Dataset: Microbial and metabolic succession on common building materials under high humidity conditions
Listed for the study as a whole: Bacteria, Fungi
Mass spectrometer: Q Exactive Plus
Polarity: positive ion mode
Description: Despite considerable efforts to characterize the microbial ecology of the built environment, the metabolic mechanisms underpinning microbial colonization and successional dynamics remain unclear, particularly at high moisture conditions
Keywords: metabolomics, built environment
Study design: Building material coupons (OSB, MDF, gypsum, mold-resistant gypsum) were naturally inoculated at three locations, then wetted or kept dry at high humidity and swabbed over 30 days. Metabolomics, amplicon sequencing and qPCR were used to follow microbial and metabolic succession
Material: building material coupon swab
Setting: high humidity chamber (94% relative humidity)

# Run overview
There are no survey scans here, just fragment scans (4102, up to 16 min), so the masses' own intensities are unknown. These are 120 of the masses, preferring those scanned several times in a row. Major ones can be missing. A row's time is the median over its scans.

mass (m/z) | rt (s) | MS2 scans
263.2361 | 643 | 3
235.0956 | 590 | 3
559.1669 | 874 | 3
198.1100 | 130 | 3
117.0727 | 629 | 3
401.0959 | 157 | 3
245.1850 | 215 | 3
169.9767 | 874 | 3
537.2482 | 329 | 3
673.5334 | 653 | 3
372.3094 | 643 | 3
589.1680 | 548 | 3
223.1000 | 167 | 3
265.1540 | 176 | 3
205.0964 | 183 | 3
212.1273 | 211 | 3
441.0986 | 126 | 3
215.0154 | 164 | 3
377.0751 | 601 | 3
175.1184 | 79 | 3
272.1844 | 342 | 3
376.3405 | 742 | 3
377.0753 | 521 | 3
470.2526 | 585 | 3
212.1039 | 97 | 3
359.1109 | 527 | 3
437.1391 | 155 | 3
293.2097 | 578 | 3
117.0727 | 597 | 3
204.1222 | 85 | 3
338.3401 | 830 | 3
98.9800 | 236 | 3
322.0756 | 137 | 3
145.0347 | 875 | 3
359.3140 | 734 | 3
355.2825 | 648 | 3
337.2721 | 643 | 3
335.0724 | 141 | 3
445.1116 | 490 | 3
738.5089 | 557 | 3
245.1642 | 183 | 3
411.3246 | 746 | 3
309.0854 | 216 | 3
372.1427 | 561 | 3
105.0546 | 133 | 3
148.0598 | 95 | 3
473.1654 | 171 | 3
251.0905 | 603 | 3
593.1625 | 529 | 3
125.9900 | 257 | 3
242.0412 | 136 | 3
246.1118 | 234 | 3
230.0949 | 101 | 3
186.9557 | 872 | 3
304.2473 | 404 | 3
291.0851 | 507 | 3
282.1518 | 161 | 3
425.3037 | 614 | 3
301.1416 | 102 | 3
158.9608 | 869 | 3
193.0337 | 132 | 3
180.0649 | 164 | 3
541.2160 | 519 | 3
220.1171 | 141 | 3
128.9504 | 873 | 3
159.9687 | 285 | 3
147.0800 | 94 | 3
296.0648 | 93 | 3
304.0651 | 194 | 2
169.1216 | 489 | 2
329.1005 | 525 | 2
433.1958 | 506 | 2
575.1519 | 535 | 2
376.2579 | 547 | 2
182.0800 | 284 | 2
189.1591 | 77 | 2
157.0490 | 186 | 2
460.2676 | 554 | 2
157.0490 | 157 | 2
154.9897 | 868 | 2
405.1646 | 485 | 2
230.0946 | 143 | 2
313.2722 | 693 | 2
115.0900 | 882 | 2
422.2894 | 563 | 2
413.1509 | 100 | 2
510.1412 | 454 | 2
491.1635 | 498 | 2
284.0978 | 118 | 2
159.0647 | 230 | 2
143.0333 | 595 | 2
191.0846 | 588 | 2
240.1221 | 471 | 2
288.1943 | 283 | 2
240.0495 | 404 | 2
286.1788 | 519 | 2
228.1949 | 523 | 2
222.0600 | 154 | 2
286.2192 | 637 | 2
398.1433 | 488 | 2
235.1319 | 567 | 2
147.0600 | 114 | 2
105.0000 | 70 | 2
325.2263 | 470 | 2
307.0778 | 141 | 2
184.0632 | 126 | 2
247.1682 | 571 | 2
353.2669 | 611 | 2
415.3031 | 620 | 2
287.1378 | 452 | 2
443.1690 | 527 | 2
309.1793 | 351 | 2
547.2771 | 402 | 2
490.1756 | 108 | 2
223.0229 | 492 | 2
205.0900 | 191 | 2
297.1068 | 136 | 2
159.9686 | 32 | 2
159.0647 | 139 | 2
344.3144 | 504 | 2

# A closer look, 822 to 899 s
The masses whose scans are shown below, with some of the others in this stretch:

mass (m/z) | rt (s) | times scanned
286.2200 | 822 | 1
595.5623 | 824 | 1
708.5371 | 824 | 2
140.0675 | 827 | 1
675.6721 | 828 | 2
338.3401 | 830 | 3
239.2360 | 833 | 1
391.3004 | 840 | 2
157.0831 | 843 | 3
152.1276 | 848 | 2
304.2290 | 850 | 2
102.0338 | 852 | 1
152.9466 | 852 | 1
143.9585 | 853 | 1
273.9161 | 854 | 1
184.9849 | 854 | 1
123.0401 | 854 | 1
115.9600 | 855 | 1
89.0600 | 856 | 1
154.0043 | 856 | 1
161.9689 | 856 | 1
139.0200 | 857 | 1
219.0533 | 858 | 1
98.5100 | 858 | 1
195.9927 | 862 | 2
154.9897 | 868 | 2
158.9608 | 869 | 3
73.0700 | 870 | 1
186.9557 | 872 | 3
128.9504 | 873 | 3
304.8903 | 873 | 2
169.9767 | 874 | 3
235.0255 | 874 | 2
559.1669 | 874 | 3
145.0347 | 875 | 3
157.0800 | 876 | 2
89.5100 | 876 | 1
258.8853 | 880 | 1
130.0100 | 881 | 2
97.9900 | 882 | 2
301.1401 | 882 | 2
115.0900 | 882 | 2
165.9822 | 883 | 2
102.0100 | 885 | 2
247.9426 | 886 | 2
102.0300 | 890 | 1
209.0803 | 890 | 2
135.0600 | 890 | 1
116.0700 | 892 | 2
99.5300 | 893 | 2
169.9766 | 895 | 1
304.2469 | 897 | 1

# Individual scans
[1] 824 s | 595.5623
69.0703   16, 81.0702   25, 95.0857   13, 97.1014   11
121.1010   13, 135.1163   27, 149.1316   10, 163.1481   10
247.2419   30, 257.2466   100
Best ion formula, uncertain: C38H75O4+.
Peak formulas, by exact mass: 69.0703: C5H9+ | 81.0702: C6H9+ | 95.0857: C7H11+ | 97.1014: C7H13+ | 121.1010: C9H13+ | 135.1163: C10H15+ | 149.1316: C11H17+ | 163.1481: C12H19+ | 247.2419: C18H31+ | 257.2466: C16H33O2+

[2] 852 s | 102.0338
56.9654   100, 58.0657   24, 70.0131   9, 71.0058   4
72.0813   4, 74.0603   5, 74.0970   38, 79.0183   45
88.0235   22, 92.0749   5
Not annotated.

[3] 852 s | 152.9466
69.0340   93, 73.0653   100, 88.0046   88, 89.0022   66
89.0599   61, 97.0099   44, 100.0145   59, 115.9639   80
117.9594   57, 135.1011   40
Unknown.

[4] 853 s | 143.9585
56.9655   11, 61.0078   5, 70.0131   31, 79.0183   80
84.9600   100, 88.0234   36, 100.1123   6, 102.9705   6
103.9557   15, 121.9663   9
Likely inorganic or metal-containing ion. This scan alone may not settle the call.

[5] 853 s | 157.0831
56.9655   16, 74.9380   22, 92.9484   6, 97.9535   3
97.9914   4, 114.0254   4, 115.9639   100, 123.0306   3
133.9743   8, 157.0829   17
Best ion formula, uncertain: C6H14NaO3+. This ion alone may not settle the call. Some main peaks are unassigned, so the spectrum may be mixed.

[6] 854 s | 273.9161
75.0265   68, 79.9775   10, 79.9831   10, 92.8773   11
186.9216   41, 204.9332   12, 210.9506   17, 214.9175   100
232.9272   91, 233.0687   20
Likely inorganic or metal-containing ion.

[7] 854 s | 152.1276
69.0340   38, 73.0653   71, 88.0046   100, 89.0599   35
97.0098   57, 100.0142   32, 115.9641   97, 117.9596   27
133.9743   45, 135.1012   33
The ion is C6H18NO3+. Some main peaks are unassigned, so the spectrum may be mixed.

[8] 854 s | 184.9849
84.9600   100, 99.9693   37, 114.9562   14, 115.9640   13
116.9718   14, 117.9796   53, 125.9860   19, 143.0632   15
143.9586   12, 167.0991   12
Likely inorganic or metal-containing ion.

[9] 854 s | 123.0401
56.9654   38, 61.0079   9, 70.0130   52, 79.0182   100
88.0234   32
Probably not a sample metabolite as such: magnesium adduct ion, MgC4H7N2O+. This scan alone may not settle the call.

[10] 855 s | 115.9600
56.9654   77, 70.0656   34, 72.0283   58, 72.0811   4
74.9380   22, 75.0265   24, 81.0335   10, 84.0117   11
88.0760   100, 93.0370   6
Not annotated.

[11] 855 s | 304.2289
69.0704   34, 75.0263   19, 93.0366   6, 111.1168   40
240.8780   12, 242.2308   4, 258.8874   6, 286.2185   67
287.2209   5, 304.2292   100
Formula candidates: C16H34NO2S+, score 0.41. Neutral losses: H2O to 286.2185. By mass alone: 111.1168 C8H15+, 69.0704 C5H9+.

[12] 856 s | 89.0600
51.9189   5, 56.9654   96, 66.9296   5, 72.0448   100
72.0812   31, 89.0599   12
No annotation.

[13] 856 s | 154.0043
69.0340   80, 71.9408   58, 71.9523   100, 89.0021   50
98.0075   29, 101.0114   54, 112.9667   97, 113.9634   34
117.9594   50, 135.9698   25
No annotation.

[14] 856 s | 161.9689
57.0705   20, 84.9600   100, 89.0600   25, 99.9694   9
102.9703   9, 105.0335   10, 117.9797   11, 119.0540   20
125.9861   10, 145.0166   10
Neutral losses: CO2 to 117.9797.

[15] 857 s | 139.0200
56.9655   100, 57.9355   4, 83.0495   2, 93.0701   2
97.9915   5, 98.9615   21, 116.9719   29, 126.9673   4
Likely inorganic or metal-containing ion.

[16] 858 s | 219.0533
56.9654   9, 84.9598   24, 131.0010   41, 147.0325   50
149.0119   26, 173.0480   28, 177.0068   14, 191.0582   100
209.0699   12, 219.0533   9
Probably not a sample metabolite as such: calcium adduct ion, CaC7H15O5+.

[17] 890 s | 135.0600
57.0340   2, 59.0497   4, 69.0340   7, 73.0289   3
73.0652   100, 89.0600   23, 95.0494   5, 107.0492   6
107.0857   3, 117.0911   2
By mass alone: 73.0652 C4H9O+.

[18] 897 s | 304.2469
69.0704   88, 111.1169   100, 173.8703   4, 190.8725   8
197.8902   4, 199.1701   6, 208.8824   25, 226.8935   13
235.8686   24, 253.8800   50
Tentatively 2,2,4-Trimethyl-1,3-pentadienol diisobutyrate, CC(C)C(=O)OCC(C)(C)C(OC(=O)C(C)C)C(C)C or a related isomer (C16H30O4, [M+NH4]+).
Peak formulas, by exact mass: 69.0704: C5H9+ | 111.1169: C8H15+
Possible structures for C16H30O4 [M+NH4]+ (probability): 0.34 2,2,4-Trimethyl-1,3-pentadienol diisobutyrate, CC(C)C(=O)OCC(C)(C)C(OC(=O)C(C)C)C(C)C | 0.10 (3-butanoyloxy-2,2,4-trimethylpentyl) butanoate, CCCC(=O)OCC(C)(C)C(OC(=O)CCC)C(C)C | 0.05 2,4,4-trimethylpentane-1,3-diyl bis(2-methylpropanoate), CC(C)C(=O)OCC(C)C(OC(=O)C(C)C)C(C)(C)C | 0.51 not listed

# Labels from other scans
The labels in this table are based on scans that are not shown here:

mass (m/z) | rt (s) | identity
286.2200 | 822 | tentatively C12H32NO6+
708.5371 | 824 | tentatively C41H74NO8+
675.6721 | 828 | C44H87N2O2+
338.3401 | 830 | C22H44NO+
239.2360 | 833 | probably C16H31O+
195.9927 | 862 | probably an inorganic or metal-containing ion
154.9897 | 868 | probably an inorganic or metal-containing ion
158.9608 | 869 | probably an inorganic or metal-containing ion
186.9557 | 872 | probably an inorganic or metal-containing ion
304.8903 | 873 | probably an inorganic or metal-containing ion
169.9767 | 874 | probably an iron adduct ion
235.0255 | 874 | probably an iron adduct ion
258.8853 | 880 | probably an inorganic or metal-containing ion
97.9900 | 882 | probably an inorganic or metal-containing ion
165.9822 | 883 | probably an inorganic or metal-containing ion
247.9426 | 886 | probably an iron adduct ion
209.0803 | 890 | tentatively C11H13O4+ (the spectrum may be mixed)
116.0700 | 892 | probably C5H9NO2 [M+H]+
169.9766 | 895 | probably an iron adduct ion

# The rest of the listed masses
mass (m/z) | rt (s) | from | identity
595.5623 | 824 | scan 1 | tentatively C38H75O4+
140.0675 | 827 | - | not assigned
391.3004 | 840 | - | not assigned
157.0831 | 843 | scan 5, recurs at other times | tentatively C6H14NaO3+ (the spectrum may be mixed) (perhaps background, or a peak's tail)
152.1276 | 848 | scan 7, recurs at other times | probably C6H18NO3+ (the spectrum may be mixed) (perhaps background, or a peak's tail)
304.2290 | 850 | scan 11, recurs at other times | not assigned (perhaps background, or a peak's tail)
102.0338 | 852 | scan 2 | not assigned
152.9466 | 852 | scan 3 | not assigned
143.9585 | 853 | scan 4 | probably an inorganic or metal-containing ion
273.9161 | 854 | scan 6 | probably an inorganic or metal-containing ion
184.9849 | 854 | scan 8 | probably an inorganic or metal-containing ion
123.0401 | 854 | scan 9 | probably a magnesium adduct ion
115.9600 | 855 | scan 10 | not assigned
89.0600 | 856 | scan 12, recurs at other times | not assigned (perhaps background, or a peak's tail)
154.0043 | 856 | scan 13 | not assigned
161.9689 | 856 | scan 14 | not assigned
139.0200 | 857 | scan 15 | probably an inorganic or metal-containing ion
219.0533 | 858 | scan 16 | probably a calcium adduct ion
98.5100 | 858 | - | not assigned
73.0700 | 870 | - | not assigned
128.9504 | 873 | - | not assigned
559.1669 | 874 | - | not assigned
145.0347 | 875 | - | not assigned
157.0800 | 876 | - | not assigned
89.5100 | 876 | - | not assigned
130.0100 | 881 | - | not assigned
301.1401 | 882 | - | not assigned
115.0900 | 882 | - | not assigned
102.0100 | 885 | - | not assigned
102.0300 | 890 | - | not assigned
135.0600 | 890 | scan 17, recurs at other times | not assigned (perhaps background, or a peak's tail)
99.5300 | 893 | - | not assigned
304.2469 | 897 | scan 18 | tentatively 2,2,4-Trimethyl-1,3-pentadienol diisobutyrate or an isomer, C16H30O4 [M+NH4]+, usually a lab contaminant